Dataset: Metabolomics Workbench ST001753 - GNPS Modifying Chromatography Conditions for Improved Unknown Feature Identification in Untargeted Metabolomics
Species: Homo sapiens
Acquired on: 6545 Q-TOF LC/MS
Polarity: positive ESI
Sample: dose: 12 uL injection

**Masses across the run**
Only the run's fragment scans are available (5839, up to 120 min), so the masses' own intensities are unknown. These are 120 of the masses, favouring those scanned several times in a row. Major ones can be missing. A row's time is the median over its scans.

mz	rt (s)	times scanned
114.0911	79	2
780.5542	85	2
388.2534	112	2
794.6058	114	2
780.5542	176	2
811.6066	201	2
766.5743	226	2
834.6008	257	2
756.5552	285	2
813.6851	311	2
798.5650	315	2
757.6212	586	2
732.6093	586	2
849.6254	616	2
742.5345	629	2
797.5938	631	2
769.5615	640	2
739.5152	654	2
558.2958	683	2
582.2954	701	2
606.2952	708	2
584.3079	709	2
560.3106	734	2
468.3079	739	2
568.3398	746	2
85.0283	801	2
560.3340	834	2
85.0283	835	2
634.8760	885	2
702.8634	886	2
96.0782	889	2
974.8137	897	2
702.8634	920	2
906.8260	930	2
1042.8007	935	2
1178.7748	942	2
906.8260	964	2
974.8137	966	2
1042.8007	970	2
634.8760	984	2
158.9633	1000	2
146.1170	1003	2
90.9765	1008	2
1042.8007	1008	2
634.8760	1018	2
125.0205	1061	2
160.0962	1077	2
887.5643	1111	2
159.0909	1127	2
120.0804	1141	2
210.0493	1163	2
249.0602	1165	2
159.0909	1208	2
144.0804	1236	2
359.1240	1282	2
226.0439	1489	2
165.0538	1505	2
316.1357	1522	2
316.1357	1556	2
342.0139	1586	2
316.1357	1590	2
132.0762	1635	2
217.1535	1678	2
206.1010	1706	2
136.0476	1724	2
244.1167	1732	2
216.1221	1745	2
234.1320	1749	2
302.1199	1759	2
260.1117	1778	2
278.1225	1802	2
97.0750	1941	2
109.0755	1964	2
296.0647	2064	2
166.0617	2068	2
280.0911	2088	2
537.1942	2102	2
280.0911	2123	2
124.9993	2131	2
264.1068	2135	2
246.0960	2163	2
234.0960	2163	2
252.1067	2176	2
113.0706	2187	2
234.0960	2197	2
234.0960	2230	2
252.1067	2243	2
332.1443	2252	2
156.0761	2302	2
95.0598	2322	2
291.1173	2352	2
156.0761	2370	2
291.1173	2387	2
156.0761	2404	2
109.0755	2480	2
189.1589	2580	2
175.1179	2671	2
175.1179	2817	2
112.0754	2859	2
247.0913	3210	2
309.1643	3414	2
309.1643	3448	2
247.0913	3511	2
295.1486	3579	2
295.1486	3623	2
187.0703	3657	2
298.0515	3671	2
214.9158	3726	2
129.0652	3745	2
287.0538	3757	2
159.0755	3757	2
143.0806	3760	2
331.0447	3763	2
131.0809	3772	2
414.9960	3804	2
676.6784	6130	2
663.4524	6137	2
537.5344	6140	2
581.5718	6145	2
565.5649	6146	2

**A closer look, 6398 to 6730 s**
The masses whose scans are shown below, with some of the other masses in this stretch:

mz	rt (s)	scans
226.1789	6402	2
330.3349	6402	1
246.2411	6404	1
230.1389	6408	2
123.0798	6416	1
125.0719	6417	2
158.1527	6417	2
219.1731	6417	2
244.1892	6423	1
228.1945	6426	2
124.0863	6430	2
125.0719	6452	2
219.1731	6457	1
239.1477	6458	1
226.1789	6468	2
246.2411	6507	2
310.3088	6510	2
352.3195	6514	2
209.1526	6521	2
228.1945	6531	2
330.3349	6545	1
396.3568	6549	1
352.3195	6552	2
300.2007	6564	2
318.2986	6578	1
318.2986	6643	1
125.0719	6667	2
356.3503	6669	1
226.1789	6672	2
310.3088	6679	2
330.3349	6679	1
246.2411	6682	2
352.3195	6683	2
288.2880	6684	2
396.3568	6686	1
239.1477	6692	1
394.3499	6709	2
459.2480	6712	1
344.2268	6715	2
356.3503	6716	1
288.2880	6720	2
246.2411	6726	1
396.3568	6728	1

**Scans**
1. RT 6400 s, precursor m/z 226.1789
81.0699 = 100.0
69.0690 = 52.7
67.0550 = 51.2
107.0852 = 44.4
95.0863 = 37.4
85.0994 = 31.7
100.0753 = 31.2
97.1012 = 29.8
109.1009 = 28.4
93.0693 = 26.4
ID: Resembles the [M+H-H2O]+ spectrum of FA 13:1;O2 (m/z 227.1642); the precursor differs by +HN -O. Ion formula C13H24NO2+. The formula is firmer than the structure.
Fragment ions: 67.0550 C5H7+; 69.0690 C5H9+; 81.0699 C6H9+; 93.0693 C7H9+; 95.0863 C7H11+; 97.1012 C7H13+; 100.0753 C5H10NO+; 107.0852 C8H11+; 109.1009 C8H13+

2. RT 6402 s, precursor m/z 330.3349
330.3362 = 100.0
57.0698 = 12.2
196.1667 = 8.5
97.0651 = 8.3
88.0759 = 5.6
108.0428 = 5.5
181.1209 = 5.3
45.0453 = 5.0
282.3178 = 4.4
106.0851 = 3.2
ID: Tentative composition C20H44NO2+.

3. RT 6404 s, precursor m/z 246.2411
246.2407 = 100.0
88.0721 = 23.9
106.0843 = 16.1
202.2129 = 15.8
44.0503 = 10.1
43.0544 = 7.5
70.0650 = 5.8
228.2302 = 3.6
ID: Tentative composition C14H32NO2+.

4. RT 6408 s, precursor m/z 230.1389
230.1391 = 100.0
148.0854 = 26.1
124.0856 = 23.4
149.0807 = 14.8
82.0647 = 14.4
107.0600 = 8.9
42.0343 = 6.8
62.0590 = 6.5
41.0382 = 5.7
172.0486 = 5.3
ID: Composition C12H16N5+; not identified further.
Fragment ions: 41.0382 C3H5+; 42.0343 C2H4N+; 82.0647 C5H8N+; 107.0600 C6H7N2+; 124.0856 C6H10N3+; 230.1391 C12H16N5+ (precursor)

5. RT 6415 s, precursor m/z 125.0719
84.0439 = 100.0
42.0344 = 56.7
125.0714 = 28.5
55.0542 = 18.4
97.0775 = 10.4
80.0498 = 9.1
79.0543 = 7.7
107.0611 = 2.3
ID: Composition C6H9N2O+; not identified further.
Fragment ions: 42.0344 C2H4N+ (loss of C4H5NO); 55.0542 C4H7+ (loss of C2H2N2O); 80.0498 C5H6N+ (loss of CH3NO); 84.0439 C4H6NO+ (loss of C2H3N); 125.0714 C6H9N2O+ (precursor)

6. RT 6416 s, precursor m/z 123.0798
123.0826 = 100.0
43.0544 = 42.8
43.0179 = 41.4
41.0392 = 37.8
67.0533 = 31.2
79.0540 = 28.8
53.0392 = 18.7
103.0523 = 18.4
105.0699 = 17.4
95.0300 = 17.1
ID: Neutral losses: H2O to 105.0699. Low-mass fragments fit 105.0699 C8H9+, 79.0540 C6H7+, 53.0392 C4H5+, 43.0544 C3H7+, 43.0179 C2H3O+, 41.0392 C3H5+.

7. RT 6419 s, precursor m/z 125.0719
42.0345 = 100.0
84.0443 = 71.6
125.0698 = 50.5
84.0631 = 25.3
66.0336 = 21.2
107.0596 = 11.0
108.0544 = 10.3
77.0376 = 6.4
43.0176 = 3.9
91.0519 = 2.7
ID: Composition C6H9N2O+; not identified further.
Fragment ions: 42.0345 C2H4N+ (loss of C4H5NO); 66.0336 C4H4N+ (loss of C2H5NO); 84.0443 C4H6NO+ (loss of C2H3N); 107.0596 C6H7N2+ (loss of H2O); 125.0698 C6H9N2O+ (precursor)

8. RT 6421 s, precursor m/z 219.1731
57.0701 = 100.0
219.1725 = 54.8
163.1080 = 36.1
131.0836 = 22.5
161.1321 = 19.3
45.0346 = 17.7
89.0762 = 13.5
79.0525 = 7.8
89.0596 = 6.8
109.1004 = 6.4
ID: C15H23O+; most likely C15H22O as [M+H]+. No structure assigned.
Fragment ions: 45.0346 C2H5O+; 57.0701 C4H9+; 109.1004 C8H13+; 161.1321 C12H17+ (loss of C3H6O); 219.1725 C15H23O+ (precursor)

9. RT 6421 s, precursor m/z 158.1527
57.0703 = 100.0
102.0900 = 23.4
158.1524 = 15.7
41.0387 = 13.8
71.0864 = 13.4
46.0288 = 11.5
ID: C9H20NO+; most likely C9H19NO as [M+H]+. No structure assigned.
Fragment ions: 41.0387 C3H5+; 46.0288 CH4NO+; 57.0703 C4H9+; 71.0864 C5H11+ (loss of C4H9NO); 102.0900 C5H12NO+ (loss of C4H8); 158.1524 C9H20NO+ (precursor)

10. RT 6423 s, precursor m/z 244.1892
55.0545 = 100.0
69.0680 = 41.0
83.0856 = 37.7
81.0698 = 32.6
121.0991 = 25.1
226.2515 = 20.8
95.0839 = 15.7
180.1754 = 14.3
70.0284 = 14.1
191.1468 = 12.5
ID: Tentative composition C13H26NO3+. Another ion of the same compound would help confirm this.
Fragment ions: 55.0545 C4H7+; 70.0284 C3H4NO+; 81.0698 C6H9+; 83.0856 C6H11+; 180.1754 C12H22N+ (loss of CH2O2 + H2O)

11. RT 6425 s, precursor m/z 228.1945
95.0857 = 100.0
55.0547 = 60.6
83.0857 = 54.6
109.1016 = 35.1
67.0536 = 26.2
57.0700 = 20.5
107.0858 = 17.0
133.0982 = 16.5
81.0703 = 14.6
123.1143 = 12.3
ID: Composition C13H26NO2+; not identified further.
Fragment ions: 55.0547 C4H7+; 57.0700 C4H9+; 67.0536 C5H7+; 81.0703 C6H9+; 83.0857 C6H11+; 95.0857 C7H11+; 107.0858 C8H11+; 109.1016 C8H13+
Structure candidates for C13H25NO2 [M+H]+, most likely first: 13-aminotridec-8-enoic acid, NCCCCC=CCCCCCCC(=O)O, p=0.23; 12-oxotridecanamide, CC(=O)CCCCCCCCCCC(N)=O, p=0.17; not listed, p=0.60

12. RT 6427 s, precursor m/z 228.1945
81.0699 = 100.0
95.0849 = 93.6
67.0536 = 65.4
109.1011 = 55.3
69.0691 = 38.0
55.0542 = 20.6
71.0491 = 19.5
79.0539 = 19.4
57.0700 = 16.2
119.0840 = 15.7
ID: C13H26NO2+; most likely C13H25NO2 as [M+H]+. No structure assigned. Class: Fatty Acyls.
Fragment ions: 55.0542 C4H7+; 57.0700 C4H9+; 67.0536 C5H7+; 69.0691 C5H9+; 71.0491 C4H7O+; 79.0539 C6H7+; 81.0699 C6H9+; 95.0849 C7H11+; 109.1011 C8H13+

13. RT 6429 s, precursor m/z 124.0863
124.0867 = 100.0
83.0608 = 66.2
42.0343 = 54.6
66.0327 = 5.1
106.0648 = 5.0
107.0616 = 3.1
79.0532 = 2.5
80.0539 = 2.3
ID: Composition C6H10N3+; not identified further.
Fragment ions: 42.0343 C2H4N+ (loss of C4H6N2); 66.0327 C4H4N+ (loss of C2H6N2); 83.0608 C4H7N2+ (loss of C2H3N); 124.0867 C6H10N3+ (precursor)

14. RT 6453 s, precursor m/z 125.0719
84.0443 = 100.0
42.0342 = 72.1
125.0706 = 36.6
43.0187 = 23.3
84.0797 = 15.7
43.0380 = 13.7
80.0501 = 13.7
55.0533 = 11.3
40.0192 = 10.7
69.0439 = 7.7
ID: Neutral losses: CH3NO to 80.0501. Low-mass fragments fit 84.0443 C4H6NO+, 80.0501 C5H6N+, 69.0439 C3H5N2+, 55.0533 C4H7+, 43.0187 C2H3O+, 42.0342 C2H4N+, 40.0192 C2H2N+.

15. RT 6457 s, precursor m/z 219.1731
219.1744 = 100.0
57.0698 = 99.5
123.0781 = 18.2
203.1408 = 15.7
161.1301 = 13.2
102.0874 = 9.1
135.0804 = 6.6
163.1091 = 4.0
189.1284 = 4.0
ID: Composition C15H23O+; not identified further. A better scan would help confirm this.
Fragment ions: 57.0698 C4H9+; 135.0804 C9H11O+ (loss of C6H12); 219.1744 C15H23O+ (precursor)
Structure candidates for C15H22O [M+H]+, most likely first: C=C1C=C(C(C)(C)C)C(=O)C(C(C)(C)C)=C1, p=0.16; 3,5-Di-tert-butylbenzaldehyde, CC(C)(C)c1cc(C=O)cc(C(C)(C)C)c1, p=0.04; not listed, p=0.80

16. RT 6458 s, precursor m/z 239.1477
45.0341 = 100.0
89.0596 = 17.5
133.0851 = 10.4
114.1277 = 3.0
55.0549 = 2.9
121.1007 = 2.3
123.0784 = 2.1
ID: Likely pentaethylene glycol, OCCOCCOCCOCCOCCO or a close isomer (C10H22O6, [M+H]+). Class: Organooxygen compounds.
Fragment ions: 45.0341 C2H5O+; 89.0596 C4H9O2+; 133.0851 C6H13O3+
Structure candidates for C10H22O6 [M+H]+, most likely first: pentaethylene glycol, OCCOCCOCCOCCOCCO, p=0.33; not listed, p=0.67

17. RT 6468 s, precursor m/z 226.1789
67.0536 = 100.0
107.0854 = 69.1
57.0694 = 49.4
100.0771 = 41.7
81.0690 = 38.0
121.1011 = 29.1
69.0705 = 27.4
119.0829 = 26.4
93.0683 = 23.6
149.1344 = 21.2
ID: C13H24NO2+; most likely C13H23NO2 as [M+H]+. No structure assigned.
Fragment ions: 57.0694 C4H9+; 67.0536 C5H7+; 69.0705 C5H9+; 81.0690 C6H9+; 107.0854 C8H11+; 121.1011 C9H13+

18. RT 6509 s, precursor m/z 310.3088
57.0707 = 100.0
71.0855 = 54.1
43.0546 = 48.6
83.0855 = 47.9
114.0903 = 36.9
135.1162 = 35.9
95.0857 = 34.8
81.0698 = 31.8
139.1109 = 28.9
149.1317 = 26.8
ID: Tentatively the lipid FA 20:1 amide (C20H39NO, [M+H]+).
Fragment ions: 43.0546 C3H7+; 57.0707 C4H9+; 71.0855 C5H11+; 81.0698 C6H9+; 83.0855 C6H11+; 95.0857 C7H11+; 114.0903 C6H12NO+; 135.1162 C10H15+; 139.1109 C9H15O+; 149.1317 C11H17+

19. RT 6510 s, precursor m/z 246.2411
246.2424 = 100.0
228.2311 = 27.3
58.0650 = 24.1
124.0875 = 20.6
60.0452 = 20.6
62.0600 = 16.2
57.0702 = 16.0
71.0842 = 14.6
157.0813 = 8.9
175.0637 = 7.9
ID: Composition C14H32NO2+; not identified further.
Fragment ions: 57.0702 C4H9+; 58.0650 C3H8N+; 60.0452 C2H6NO+; 62.0600 C2H8NO+; 71.0842 C5H11+; 228.2311 C14H30NO+ (loss of H2O); 246.2424 C14H32NO2+ (precursor)

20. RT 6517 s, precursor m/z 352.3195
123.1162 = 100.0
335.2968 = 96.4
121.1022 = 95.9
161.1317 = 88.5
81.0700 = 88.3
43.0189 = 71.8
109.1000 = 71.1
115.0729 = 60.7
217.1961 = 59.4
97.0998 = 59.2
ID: Tentative composition C22H42NO2+.

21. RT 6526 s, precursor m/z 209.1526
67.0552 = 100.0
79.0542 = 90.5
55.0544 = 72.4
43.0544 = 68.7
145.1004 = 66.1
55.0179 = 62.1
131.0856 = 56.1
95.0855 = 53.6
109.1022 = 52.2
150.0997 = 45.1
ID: C13H21O2+; most likely C13H20O2 as [M+H]+. No structure assigned.
Fragment ions: 43.0544 C3H7+; 55.0179 C3H3O+; 55.0544 C4H7+; 67.0552 C5H7+; 79.0542 C6H7+; 95.0855 C7H11+; 131.0856 C10H11+; 145.1004 C11H13+

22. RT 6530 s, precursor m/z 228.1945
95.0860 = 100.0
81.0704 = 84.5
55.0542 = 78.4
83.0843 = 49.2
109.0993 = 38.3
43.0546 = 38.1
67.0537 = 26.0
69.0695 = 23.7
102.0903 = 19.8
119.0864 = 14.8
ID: C13H26NO2+; most likely C13H25NO2 as [M+H]+. No structure assigned.
Fragment ions: 43.0546 C3H7+; 55.0542 C4H7+; 67.0537 C5H7+; 69.0695 C5H9+; 81.0704 C6H9+; 83.0843 C6H11+; 95.0860 C7H11+; 102.0903 C5H12NO+; 119.0864 C9H11+

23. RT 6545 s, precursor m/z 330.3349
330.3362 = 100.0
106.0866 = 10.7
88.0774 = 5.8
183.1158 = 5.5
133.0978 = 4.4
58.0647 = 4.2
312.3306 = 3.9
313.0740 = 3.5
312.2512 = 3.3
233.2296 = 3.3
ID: Composition C20H44NO2+; not identified further.

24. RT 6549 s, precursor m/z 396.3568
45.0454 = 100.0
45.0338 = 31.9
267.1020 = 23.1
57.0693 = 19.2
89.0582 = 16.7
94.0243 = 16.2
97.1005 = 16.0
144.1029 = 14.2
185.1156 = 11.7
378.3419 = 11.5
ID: Ranked ion formulas (unconfirmed): C23H46N3O2+, score 0.35. Low-mass fragments fit 144.1029 C7H14NO2+, 97.1005 C7H13+, 57.0693 C4H9+, 45.0338 C2H5O+.

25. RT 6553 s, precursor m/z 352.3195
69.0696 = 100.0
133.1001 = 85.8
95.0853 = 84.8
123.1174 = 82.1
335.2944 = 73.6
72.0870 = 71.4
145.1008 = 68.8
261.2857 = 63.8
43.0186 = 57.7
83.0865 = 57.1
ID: Tentative composition C22H42NO2+.
Fragment ions: 43.0186 C2H3O+; 69.0696 C5H9+; 83.0865 C6H11+; 95.0853 C7H11+; 123.1174 C9H15+; 133.1001 C10H13+; 145.1008 C11H13+; 335.2944 C22H39O2+ (loss of NH3)

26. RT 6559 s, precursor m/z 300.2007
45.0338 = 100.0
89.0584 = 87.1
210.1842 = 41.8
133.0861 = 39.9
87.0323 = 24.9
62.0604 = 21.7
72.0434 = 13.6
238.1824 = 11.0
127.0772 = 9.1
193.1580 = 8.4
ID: Composition C12H30NO7+; not identified further.
Fragment ions: 45.0338 C2H5O+; 89.0584 C4H9O2+; 133.0861 C6H13O3+

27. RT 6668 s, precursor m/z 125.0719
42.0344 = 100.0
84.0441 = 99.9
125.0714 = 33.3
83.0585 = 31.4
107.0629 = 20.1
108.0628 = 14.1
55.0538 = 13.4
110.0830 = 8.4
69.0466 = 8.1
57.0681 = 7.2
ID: Low-mass fragments fit 84.0441 C4H6NO+, 55.0538 C4H7+, 42.0344 C2H4N+.

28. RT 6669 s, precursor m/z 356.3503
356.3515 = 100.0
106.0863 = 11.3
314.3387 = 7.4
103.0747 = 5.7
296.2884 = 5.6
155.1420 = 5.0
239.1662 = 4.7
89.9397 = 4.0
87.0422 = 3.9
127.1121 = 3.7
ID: Tentative composition C22H46NO2+.

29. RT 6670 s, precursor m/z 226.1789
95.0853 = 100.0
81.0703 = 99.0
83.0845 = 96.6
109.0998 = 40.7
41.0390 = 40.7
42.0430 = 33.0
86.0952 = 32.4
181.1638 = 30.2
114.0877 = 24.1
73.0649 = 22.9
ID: Tentative composition C13H24NO2+.
Fragment ions: 41.0390 C3H5+; 73.0649 C4H9O+; 81.0703 C6H9+; 83.0845 C6H11+; 86.0952 C5H12N+; 95.0853 C7H11+

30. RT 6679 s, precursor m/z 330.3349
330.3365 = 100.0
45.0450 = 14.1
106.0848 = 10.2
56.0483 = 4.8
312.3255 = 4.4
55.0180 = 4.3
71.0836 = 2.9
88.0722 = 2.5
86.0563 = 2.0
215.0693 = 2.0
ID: Composition C20H44NO2+; not identified further.

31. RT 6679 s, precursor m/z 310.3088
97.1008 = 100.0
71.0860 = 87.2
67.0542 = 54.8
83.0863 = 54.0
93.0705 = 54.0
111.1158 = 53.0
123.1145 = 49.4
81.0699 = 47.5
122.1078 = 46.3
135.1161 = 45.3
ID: Composition C20H40NO+; not identified further.
Fragment ions: 67.0542 C5H7+; 71.0860 C5H11+; 81.0699 C6H9+; 83.0863 C6H11+; 93.0705 C7H9+; 97.1008 C7H13+; 111.1158 C8H15+; 135.1161 C10H15+

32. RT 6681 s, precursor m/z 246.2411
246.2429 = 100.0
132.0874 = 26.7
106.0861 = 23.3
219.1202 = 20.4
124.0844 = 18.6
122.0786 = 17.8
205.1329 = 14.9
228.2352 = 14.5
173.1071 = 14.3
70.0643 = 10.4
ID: Composition C14H32NO2+; not identified further. A better scan would help confirm this.

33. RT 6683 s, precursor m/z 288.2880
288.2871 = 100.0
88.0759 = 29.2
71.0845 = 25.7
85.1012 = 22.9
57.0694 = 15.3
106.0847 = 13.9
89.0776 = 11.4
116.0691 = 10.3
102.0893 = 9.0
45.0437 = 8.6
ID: Composition C17H38NO2+; not identified further.
Fragment ions: 57.0694 C4H9+; 71.0845 C5H11+; 85.1012 C6H13+; 88.0759 C4H10NO+; 288.2871 C17H38NO2+ (precursor)
Structure candidates for C17H34O2 [M+NH4]+, most likely first: FA 17:0, CCCCCCCCCCCCCCCCC(=O)O, p=0.29; Methyl hexadecanoate, CCCCCCCCCCCCCCCC(=O)OC, p=0.09; not listed, p=0.62

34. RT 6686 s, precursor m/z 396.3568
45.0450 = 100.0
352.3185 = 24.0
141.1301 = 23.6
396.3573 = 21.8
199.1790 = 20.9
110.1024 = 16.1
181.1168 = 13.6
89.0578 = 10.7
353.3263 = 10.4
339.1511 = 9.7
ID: Ranked ion formulas (unconfirmed): C23H46N3O2+, score 0.19.

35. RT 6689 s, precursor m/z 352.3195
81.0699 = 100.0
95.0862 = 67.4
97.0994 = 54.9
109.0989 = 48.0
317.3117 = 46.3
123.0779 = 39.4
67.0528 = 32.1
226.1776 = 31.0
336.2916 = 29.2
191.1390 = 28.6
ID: Tentative composition C22H42NO2+. Much of the strong signal is not assigned to this ion.

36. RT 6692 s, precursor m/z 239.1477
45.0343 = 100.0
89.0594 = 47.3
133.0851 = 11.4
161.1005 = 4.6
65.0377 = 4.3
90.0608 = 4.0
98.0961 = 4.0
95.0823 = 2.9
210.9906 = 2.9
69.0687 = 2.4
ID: Likely pentaethylene glycol, OCCOCCOCCOCCOCCO or a close isomer (C10H22O6, [M+H]+). Class: Organooxygen compounds.
Fragment ions: 45.0343 C2H5O+; 65.0377 C5H5+; 89.0594 C4H9O2+; 133.0851 C6H13O3+
Structure candidates for C10H22O6 [M+H]+, most likely first: pentaethylene glycol, OCCOCCOCCOCCOCCO, p=0.32; not listed, p=0.68

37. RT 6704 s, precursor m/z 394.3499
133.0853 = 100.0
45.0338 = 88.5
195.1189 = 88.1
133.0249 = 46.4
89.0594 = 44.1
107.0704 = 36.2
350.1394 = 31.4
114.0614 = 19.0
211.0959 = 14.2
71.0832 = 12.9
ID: C21H48NO5+; most likely C21H44O5 as [M+NH4]+. No structure assigned. A better scan would help confirm this.
Fragment ions: 45.0338 C2H5O+; 107.0704 C4H11O3+
Structure candidates for C21H44O5 [M+NH4]+, most likely first: 2-[2-[2-(2-tridecoxyethoxy)ethoxy]ethoxy]ethanol, CCCCCCCCCCCCCOCCOCCOCCOCCO, p=0.13; CCCCCCCCCCCC(C)OCCOCCOCCOCCO (in silico), p=0.03; not listed, p=0.84

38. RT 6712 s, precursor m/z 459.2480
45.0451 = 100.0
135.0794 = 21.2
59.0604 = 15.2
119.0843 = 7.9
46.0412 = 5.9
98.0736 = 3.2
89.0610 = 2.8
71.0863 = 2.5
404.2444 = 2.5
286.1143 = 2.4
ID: Ranked ion formulas (unconfirmed): C25H35N2O6+, score 0.33. Low-mass fragments fit 59.0604 C2H7N2+.

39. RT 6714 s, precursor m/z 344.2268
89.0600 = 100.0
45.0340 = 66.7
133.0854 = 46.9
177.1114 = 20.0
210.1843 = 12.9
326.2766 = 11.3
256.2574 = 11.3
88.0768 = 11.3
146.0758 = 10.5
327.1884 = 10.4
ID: Likely heptaethylene glycol, OCCOCCOCCOCCOCCOCCOCCO or a close isomer (C14H30O8, [M+NH4]+). Class: Organooxygen compounds.
Fragment ions: 45.0340 C2H5O+; 89.0600 C4H9O2+; 133.0854 C6H13O3+; 177.1114 C8H17O4+; 210.1843 C13H24NO+
Structure candidates for C14H30O8 [M+NH4]+, most likely first: heptaethylene glycol, OCCOCCOCCOCCOCCOCCOCCO, p=0.49; not listed, p=0.51

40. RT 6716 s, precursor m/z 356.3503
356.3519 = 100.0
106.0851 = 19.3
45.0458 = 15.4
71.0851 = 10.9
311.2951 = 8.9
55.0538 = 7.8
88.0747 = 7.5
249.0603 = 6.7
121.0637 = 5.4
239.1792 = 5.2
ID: C22H46NO2+; most likely C22H45NO2 as [M+H]+. No structure assigned.

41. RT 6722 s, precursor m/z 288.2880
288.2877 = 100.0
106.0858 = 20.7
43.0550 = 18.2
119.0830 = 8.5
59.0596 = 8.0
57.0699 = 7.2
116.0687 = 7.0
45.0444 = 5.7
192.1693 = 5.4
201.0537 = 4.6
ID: Composition C17H38NO2+; not identified further.
Fragment ions: 43.0550 C3H7+; 57.0699 C4H9+; 106.0858 C4H12NO2+; 288.2877 C17H38NO2+ (precursor)

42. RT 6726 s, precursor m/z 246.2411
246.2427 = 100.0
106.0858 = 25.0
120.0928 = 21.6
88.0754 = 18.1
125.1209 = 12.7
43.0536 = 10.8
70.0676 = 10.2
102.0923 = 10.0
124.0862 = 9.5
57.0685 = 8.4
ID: Composition C14H32NO2+; not identified further.
Fragment ions: 43.0536 C3H7+; 246.2427 C14H32NO2+ (precursor)

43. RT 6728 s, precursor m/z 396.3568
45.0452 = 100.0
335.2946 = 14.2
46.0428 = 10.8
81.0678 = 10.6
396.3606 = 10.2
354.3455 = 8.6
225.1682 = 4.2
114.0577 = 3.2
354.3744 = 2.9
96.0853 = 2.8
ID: Ranked ion formulas (unconfirmed): C23H46N3O2+, score 0.21.

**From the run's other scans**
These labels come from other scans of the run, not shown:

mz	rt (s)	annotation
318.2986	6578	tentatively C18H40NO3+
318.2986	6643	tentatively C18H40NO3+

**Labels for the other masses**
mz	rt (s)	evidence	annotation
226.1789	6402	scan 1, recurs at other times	C13H24NO2+ (perhaps background, or a peak's tail)
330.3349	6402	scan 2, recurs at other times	tentatively C20H44NO2+ (perhaps background, or a peak's tail)
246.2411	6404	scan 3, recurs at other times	tentatively C14H32NO2+ (perhaps background, or a peak's tail)
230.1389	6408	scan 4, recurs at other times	C12H16N5+ (perhaps background, or a peak's tail)
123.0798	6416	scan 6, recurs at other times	unassigned (perhaps background, or a peak's tail)
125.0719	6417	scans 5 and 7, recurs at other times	C6H9N2O+ (perhaps background, or a peak's tail)
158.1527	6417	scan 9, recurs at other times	probably C9H19NO [M+H]+ (perhaps background, or a peak's tail)
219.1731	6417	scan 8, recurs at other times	probably C15H22O [M+H]+ (perhaps background, or a peak's tail)
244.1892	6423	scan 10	tentatively C13H26NO3+
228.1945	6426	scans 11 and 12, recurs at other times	probably C13H25NO2 [M+H]+ (perhaps background, or a peak's tail)
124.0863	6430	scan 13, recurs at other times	C6H10N3+ (perhaps background, or a peak's tail)
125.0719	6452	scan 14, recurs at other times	unassigned (perhaps background, or a peak's tail)
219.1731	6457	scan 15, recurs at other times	probably C15H23O+ (perhaps background, or a peak's tail)
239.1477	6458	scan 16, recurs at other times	likely pentaethylene glycol or an isomer, C10H22O6 [M+H]+, usually a lab contaminant (perhaps background, or a peak's tail)
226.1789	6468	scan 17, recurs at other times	probably C13H23NO2 [M+H]+ (perhaps background, or a peak's tail)
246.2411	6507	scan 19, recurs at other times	C14H32NO2+ (perhaps background, or a peak's tail)
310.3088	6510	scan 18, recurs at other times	tentatively FA 20:1 amide, C20H39NO [M+H]+ (perhaps background, or a peak's tail)
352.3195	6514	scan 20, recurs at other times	tentatively C22H42NO2+ (perhaps background, or a peak's tail)
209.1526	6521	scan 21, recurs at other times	probably C13H20O2 [M+H]+ (perhaps background, or a peak's tail)
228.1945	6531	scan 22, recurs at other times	probably C13H25NO2 [M+H]+ (perhaps background, or a peak's tail)
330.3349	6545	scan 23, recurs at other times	probably C20H44NO2+ (perhaps background, or a peak's tail)
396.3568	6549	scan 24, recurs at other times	unassigned (perhaps background, or a peak's tail)
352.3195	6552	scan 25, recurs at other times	tentatively C22H42NO2+ (perhaps background, or a peak's tail)
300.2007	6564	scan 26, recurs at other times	C12H30NO7+ (perhaps background, or a peak's tail)
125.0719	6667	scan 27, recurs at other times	unassigned (perhaps background, or a peak's tail)
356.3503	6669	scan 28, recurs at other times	tentatively C22H46NO2+ (perhaps background, or a peak's tail)
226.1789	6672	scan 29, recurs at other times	tentatively C13H24NO2+ (perhaps background, or a peak's tail)
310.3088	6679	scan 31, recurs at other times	C20H40NO+ (perhaps background, or a peak's tail)
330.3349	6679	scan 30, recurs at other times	probably C20H44NO2+ (perhaps background, or a peak's tail)
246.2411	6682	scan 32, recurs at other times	probably C14H32NO2+ (perhaps background, or a peak's tail)
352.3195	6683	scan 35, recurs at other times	tentatively C22H42NO2+ (the spectrum may be mixed) (perhaps background, or a peak's tail)
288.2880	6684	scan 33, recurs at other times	C17H38NO2+ (perhaps background, or a peak's tail)
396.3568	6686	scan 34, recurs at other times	unassigned (perhaps background, or a peak's tail)
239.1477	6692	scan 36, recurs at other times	likely pentaethylene glycol or an isomer, C10H22O6 [M+H]+, usually a lab contaminant (perhaps background, or a peak's tail)
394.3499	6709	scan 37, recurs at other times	probably C21H44O5 [M+NH4]+ (perhaps background, or a peak's tail)
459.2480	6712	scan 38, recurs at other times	unassigned (perhaps background, or a peak's tail)
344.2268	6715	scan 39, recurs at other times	likely heptaethylene glycol or an isomer, C14H30O8 [M+NH4]+, usually a lab contaminant (perhaps background, or a peak's tail)
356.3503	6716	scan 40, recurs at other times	probably C22H45NO2 [M+H]+ (perhaps background, or a peak's tail)
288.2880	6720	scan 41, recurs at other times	C17H38NO2+ (perhaps background, or a peak's tail)
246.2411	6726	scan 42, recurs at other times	C14H32NO2+ (perhaps background, or a peak's tail)
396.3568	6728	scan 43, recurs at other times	unassigned (perhaps background, or a peak's tail)